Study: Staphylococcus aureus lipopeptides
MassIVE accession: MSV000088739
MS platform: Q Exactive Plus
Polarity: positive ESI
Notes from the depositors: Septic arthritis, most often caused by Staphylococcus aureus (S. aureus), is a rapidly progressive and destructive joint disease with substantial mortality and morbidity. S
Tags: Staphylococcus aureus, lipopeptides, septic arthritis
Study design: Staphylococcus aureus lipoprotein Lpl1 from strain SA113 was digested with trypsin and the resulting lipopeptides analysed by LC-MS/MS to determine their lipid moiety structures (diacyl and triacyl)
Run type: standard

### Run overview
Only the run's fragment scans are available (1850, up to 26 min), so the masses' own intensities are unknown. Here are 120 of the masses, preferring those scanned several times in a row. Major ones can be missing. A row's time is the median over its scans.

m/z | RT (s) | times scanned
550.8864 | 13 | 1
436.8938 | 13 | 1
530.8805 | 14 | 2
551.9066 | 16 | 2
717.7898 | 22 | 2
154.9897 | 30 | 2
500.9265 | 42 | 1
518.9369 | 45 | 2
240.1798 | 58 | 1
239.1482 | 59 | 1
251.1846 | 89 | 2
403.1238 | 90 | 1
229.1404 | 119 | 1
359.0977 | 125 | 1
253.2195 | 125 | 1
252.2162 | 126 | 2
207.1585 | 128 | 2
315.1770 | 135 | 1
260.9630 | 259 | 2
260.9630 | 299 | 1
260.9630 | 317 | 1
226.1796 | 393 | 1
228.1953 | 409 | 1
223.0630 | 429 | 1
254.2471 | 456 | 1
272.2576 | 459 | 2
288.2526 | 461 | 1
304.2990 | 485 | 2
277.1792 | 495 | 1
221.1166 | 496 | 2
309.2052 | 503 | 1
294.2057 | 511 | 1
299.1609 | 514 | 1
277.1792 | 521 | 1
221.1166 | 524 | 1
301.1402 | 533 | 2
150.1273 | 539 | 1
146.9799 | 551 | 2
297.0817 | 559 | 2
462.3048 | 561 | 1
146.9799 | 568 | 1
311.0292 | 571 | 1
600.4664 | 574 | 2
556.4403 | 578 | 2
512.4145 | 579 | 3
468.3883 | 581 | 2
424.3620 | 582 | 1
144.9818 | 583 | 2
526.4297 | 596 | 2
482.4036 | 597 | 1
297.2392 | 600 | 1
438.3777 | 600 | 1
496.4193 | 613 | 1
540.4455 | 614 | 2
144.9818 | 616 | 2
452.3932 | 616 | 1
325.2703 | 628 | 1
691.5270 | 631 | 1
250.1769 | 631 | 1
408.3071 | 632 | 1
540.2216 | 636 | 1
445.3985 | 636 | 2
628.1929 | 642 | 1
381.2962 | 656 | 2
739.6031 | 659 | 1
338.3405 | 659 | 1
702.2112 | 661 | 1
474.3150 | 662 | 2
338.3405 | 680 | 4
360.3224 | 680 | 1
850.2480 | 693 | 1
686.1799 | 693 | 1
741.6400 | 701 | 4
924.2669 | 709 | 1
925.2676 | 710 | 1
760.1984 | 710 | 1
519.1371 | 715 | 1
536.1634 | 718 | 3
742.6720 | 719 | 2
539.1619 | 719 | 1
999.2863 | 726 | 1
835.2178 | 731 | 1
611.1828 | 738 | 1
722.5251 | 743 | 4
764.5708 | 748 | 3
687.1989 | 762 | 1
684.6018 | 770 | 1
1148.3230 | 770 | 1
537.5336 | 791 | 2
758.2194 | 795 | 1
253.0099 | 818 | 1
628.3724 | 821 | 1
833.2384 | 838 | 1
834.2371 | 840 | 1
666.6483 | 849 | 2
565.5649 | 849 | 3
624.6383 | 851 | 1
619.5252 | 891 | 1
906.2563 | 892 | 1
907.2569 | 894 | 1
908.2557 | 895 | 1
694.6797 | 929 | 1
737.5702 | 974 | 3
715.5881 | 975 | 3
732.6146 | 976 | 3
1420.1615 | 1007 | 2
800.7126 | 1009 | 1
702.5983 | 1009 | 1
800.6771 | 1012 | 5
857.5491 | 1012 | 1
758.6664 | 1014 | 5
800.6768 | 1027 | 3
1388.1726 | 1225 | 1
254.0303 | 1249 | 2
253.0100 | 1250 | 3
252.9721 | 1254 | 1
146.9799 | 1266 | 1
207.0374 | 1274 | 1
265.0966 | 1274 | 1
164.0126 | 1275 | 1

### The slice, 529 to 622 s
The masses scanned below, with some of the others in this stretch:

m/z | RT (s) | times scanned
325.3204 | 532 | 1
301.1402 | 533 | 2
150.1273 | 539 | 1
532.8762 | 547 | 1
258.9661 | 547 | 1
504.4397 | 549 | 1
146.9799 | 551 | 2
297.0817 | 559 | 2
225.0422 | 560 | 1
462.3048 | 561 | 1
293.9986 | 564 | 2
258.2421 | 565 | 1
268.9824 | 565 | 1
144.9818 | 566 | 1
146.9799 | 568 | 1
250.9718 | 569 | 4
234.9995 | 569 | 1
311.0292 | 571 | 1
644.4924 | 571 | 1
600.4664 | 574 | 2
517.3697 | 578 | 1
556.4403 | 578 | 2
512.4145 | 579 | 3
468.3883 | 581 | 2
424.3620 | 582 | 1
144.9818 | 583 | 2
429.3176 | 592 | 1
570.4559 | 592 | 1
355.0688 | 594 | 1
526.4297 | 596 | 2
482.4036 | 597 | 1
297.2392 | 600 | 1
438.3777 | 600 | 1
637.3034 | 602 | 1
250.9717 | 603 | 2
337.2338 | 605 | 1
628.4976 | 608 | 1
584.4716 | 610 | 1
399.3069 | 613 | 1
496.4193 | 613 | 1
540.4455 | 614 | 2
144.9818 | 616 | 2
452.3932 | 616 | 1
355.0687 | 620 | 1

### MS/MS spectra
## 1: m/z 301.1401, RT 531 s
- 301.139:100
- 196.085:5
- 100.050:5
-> Likely formula C16H22O4 ([M+Na]+, ion C16H22NaO4+). A better scan would help confirm this.
Peak assignments: 301.139 = precursor | 196.085 = C12H13NaO+•
Structure candidates for C16H22O4 [M+Na]+, most likely first: Dibutyl phthalate, CCCCOC(=O)c1ccccc1C(=O)OCCCC, p=39% | Diisobutyl phthalate, CC(C)COC(=O)c1ccccc1C(=O)OCC(C)C, p=9% | Di-tert-butyl phthalate, CC(C)(C)OC(=O)c1ccccc1C(=O)OC(C)(C)C, p=3% | not listed, p=49%

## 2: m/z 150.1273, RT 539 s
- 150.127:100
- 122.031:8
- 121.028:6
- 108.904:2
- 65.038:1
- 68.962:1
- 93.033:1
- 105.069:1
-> Low-mass fragments fit 105.069 C8H9+, 65.038 C5H5+. No formula scored well. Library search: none.

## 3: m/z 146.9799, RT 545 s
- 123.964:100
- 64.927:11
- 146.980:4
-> Likely magnesium adduct ion: MgC2H4N2O2Cl+.

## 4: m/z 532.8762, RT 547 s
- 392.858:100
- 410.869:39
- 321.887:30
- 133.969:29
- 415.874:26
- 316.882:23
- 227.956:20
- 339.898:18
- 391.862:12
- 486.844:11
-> Reads as inorganic or metal-containing ion.

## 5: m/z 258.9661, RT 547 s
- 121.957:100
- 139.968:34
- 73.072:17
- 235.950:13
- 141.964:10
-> Reads as inorganic or metal-containing ion.

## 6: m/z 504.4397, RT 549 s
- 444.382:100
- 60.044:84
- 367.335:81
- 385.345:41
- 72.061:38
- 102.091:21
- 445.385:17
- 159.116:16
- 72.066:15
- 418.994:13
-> Best ion formula, uncertain: C32H58NO3+. Class: Steroids and steroid derivatives.
Peak assignments: 444.382 = C29H50NO2+ (loss of C3H8O) | 385.345 = C27H45O+ | 159.116 = C12H15+

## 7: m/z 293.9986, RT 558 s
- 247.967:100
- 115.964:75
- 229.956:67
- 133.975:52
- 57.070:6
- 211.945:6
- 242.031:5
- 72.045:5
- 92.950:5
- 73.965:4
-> Reads as inorganic or metal-containing ion.

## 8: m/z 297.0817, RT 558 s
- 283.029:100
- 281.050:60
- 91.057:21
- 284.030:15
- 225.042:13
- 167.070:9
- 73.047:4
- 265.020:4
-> Likely iron adduct ion: FeC10H25O4S+.

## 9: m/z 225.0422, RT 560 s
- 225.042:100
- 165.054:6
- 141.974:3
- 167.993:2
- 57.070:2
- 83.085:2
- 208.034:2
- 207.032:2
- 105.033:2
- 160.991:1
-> Neutral losses: H2O to 207.032. Low-mass fragments fit 83.085 C6H11+, 57.070 C4H9+. No formula scored well. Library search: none.

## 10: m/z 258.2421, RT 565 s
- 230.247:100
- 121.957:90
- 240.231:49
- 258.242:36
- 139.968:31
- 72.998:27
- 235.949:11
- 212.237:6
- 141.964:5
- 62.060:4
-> Best ion formula, uncertain: C15H32NO2+.

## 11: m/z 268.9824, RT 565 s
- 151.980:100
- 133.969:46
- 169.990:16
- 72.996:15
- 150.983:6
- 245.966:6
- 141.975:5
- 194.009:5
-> Reads as inorganic or metal-containing ion.

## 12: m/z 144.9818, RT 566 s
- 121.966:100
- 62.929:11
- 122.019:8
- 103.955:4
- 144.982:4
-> Reads as inorganic or metal-containing ion.

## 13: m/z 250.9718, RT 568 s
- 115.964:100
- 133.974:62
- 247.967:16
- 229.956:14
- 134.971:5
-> Reads as inorganic or metal-containing ion.

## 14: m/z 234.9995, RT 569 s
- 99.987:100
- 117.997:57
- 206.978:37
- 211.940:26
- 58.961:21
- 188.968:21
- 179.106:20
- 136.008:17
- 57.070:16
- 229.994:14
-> Reads as inorganic or metal-containing ion.

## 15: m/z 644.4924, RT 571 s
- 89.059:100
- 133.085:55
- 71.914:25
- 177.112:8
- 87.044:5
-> Likely formula C32H66O11 ([M+NH4]+, ion C32H70NO11+). Class: Organooxygen compounds.
Peak assignments: 177.112 = C8H17O4+ | 133.085 = C6H13O3+ | 89.059 = C4H9O2+ | 87.044 = C4H7O2+
Structure candidates for C32H66O11 [M+NH4]+, most likely first: CCCCCCCCCCCCOCCOCCOCCOCCOCCOCCOCCOCCOCCOCCO, p=37% | CC(C)CC(C)CC(CC(C)C)OCCOCCOCCOCCOCCOCCOCCOCCOCCOCCO, p=6% | CCCCCCCCCCC(C)OCCOCCOCCOCCOCCOCCOCCOCCOCCOCCO (in silico), p=4% | not listed, p=53%

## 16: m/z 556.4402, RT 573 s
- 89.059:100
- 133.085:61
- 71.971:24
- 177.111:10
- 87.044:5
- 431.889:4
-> Tentatively Octaethylene glycol monododecyl ether, CCCCCCCCCCCCOCCOCCOCCOCCOCCOCCOCCOCCO or a related isomer (C28H58O9, [M+NH4]+). Class: Organooxygen compounds.
Peak assignments: 177.111 = C8H17O4+ | 133.085 = C6H13O3+ | 89.059 = C4H9O2+ | 87.044 = C4H7O2+

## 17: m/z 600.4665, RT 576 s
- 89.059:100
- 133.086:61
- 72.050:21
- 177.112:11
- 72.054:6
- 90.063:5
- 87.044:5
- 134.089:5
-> Likely Polidocanol, CCCCCCCCCCCCOCCOCCOCCOCCOCCOCCOCCOCCOCCO or a close isomer (C30H62O10, [M+NH4]+). Class: Organooxygen compounds.
Peak assignments: 177.112 = C8H17O4+ | 133.086 = C6H13O3+ | 89.059 = C4H9O2+ | 87.044 = C4H7O2+

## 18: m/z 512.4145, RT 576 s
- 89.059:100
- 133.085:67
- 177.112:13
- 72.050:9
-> Tentatively Dodecylheptaglycol, CCCCCCCCCCCCOCCOCCOCCOCCOCCOCCOCCO or a related isomer (C26H54O8, [M+NH4]+). Class: Organooxygen compounds.
Peak assignments: 177.112 = C8H17O4+ | 133.085 = C6H13O3+ | 89.059 = C4H9O2+

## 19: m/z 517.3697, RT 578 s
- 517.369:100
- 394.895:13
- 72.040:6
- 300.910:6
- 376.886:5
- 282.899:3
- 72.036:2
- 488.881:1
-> Elutes with scan 18, and together they fit one molecule, C26H54O8, as [M+NH4]+ there and [M+Na]+ here. The ion is then C26H54NaO8+.

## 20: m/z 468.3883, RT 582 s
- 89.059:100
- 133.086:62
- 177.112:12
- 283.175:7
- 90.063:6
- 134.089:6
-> Likely formula C24H50O7 ([M+NH4]+, ion C24H54NO7+). Class: Organooxygen compounds.
Peak assignments: 283.175 = C12H27O7+
Structure candidates for C24H50O7 [M+NH4]+, most likely first: Hexaethylene glycol monododecyl ether, CCCCCCCCCCCCOCCOCCOCCOCCOCCOCCO, p=15% | CCCCCCCCCCC(C)OCCOCCOCCOCCOCCOCCO (in silico), p=5% | CCCCCCCC(CCCC)OCCOCCOCCOCCOCCOCCO, p=4% | not listed, p=76%

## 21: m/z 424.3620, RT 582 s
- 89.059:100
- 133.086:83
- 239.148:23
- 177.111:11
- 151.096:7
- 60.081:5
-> Likely Laureth-5, CCCCCCCCCCCCOCCOCCOCCOCCOCCO or a close isomer (C22H46O6, [M+NH4]+). Class: Organooxygen compounds.
Peak assignments: 239.148 = C10H23O6+ | 151.096 = C6H15O4+
Structure candidates for C22H46O6 [M+NH4]+, most likely first: Laureth-5, CCCCCCCCCCCCOCCOCCOCCOCCOCCO, p=48% | CCCCCCCCCCC(C)OCCOCCOCCOCCOCCO, p=17% | CCCCCCCCCC(CC)OCCOCCOCCOCCOCCO, p=9% | CCCCCCCC(CCCC)OCCOCCOCCOCCOCCO, p=4% | not listed, p=22%

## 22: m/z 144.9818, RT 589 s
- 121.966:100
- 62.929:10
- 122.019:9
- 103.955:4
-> Reads as inorganic or metal-containing ion.

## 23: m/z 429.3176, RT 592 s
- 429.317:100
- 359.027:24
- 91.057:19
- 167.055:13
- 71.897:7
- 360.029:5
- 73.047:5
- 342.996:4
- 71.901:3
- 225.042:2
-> Reads as siloxane background ion.

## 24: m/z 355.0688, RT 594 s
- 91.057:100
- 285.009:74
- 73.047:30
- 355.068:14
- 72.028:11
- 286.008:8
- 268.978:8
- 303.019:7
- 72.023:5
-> Reads as siloxane background ion.

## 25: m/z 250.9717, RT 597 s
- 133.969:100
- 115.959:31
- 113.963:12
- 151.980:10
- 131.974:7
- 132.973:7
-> Reads as inorganic or metal-containing ion.

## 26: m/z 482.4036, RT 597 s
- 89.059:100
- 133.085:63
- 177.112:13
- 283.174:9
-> Likely formula C25H52O7 ([M+NH4]+, ion C25H56NO7+). Class: Organooxygen compounds.
Peak assignments: 283.174 = C12H27O7+
Structure candidates for C25H52O7 [M+NH4]+, most likely first: CCCCCCCCCCCCCOCCOCCOCCOCCOCCOCCO, p=27% | CCCCCCCCCCCC(C)OCCOCCOCCOCCOCCOCCO (in silico), p=8% | not listed, p=65%

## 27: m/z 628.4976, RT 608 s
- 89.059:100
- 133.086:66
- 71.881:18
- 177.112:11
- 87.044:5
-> Tentatively CCCCCCCCCCCCCCOCCOCCOCCOCCOCCOCCOCCOCCOCCO or a related isomer (C32H66O10, [M+NH4]+). Class: Organooxygen compounds.
Peak assignments: 177.112 = C8H17O4+ | 133.086 = C6H13O3+ | 89.059 = C4H9O2+ | 87.044 = C4H7O2+

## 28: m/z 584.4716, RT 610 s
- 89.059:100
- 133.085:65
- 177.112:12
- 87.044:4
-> Tentatively CCCCCCCCCCCCCCOCCOCCOCCOCCOCCOCCOCCOCCO or a related isomer (C30H62O9, [M+NH4]+). Class: Organooxygen compounds.
Peak assignments: 177.112 = C8H17O4+ | 133.085 = C6H13O3+ | 89.059 = C4H9O2+ | 87.044 = C4H7O2+

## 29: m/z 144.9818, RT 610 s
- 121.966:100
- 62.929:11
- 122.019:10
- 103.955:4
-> Reads as inorganic or metal-containing ion.

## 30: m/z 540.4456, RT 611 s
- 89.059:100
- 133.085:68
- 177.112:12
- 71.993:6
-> Tentatively CCCCCCCCCCCCCCOCCOCCOCCOCCOCCOCCOCCO or a related isomer (C28H58O8, [M+NH4]+). Class: Organooxygen compounds.

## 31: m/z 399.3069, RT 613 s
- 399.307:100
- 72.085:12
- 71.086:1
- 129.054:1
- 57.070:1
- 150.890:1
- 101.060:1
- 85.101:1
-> Low-mass fragments fit 129.054 C6H9O3+, 71.086 C5H11+. No formula scored well. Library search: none.

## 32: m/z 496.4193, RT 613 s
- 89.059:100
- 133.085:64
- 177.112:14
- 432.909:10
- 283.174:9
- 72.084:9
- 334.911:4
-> Likely formula C26H54O7 ([M+NH4]+, ion C26H58NO7+).
Peak assignments: 283.174 = C12H27O7+

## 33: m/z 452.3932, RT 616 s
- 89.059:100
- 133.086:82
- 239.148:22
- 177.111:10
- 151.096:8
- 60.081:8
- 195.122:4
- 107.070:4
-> Likely CCCCCCCCCCCCCCOCCOCCOCCOCCOCCO or a close isomer (C24H50O6, [M+NH4]+). Class: Organooxygen compounds.
Peak assignments: 239.148 = C10H23O6+ | 195.122 = C8H19O5+ | 151.096 = C6H15O4+ | 107.070 = C4H11O3+

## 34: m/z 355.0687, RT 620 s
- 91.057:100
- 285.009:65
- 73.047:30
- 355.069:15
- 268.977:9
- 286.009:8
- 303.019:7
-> Reads as siloxane background ion.

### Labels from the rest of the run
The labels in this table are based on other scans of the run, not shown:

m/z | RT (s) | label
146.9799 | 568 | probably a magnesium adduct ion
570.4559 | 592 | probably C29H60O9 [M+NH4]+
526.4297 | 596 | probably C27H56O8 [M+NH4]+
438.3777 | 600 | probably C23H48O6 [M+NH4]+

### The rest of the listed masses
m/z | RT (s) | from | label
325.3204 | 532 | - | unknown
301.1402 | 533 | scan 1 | probably C16H22O4 [M+Na]+
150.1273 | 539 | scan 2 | unknown
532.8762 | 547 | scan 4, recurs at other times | probably an inorganic or metal-containing ion (perhaps background, or a peak's tail)
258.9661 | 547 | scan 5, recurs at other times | probably an inorganic or metal-containing ion (perhaps background, or a peak's tail)
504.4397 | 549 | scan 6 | tentatively C32H58NO3+
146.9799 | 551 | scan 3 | probably a magnesium adduct ion
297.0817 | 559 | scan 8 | probably an iron adduct ion
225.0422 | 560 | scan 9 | unknown
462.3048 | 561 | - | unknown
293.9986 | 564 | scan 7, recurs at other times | probably an inorganic or metal-containing ion (perhaps background, or a peak's tail)
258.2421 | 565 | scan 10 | tentatively C15H32NO2+
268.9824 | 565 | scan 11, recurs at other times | probably an inorganic or metal-containing ion (perhaps background, or a peak's tail)
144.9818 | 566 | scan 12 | probably an inorganic or metal-containing ion
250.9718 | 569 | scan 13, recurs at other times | probably an inorganic or metal-containing ion (perhaps background, or a peak's tail)
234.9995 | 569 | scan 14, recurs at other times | probably an inorganic or metal-containing ion (perhaps background, or a peak's tail)
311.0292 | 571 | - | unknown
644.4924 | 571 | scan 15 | probably C32H66O11 [M+NH4]+, in a PEG-type series, so probably a contaminant
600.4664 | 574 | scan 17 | likely Polidocanol or an isomer, C30H62O10 [M+NH4]+, usually a lab contaminant
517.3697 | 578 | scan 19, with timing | probably [M+Na]+ of the molecule that gives 512.4145 (tentatively Dodecylheptaglycol or an isomer), usually a lab contaminant
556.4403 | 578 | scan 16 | tentatively Octaethylene glycol monododecyl ether or an isomer, C28H58O9 [M+NH4]+, usually a lab contaminant
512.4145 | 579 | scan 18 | tentatively Dodecylheptaglycol or an isomer, C26H54O8 [M+NH4]+, usually a lab contaminant
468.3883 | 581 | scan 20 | probably C24H50O7 [M+NH4]+, in a PEG-type series, so probably a contaminant
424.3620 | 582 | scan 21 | likely Laureth-5 or an isomer, C22H46O6 [M+NH4]+, usually a lab contaminant
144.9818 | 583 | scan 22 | probably an inorganic or metal-containing ion
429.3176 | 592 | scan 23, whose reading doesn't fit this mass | unknown
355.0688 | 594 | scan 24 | probably a siloxane background ion
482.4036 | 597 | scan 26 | probably C25H52O7 [M+NH4]+
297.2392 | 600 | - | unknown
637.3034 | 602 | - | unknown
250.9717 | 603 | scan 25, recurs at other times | probably an inorganic or metal-containing ion (perhaps background, or a peak's tail)
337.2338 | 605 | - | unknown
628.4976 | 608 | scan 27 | tentatively CCCCCCCCCCCCCCOCCOCCOCCOCCOCCOCCOCCOCCOCCO or an isomer, C32H66O10 [M+NH4]+, usually a lab contaminant
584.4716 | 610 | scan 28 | tentatively CCCCCCCCCCCCCCOCCOCCOCCOCCOCCOCCOCCOCCO or an isomer, C30H62O9 [M+NH4]+, usually a lab contaminant
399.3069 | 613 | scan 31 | unknown
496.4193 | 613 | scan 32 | probably C26H54O7 [M+NH4]+, in a PEG-type series, so probably a contaminant
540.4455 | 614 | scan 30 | tentatively CCCCCCCCCCCCCCOCCOCCOCCOCCOCCOCCOCCO or an isomer, C28H58O8 [M+NH4]+, usually a lab contaminant
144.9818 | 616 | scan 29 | probably an inorganic or metal-containing ion
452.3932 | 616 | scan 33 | likely CCCCCCCCCCCCCCOCCOCCOCCOCCOCCO or an isomer, C24H50O6 [M+NH4]+, usually a lab contaminant
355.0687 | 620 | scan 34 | probably a siloxane background ion

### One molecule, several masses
- At 579 s, 2 masses probably come from one molecule, tentatively Dodecylheptaglycol or an isomer (C26H54O8), usually a lab contaminant: 512.4145 [M+NH4]+ and 517.3697 [M+Na]+.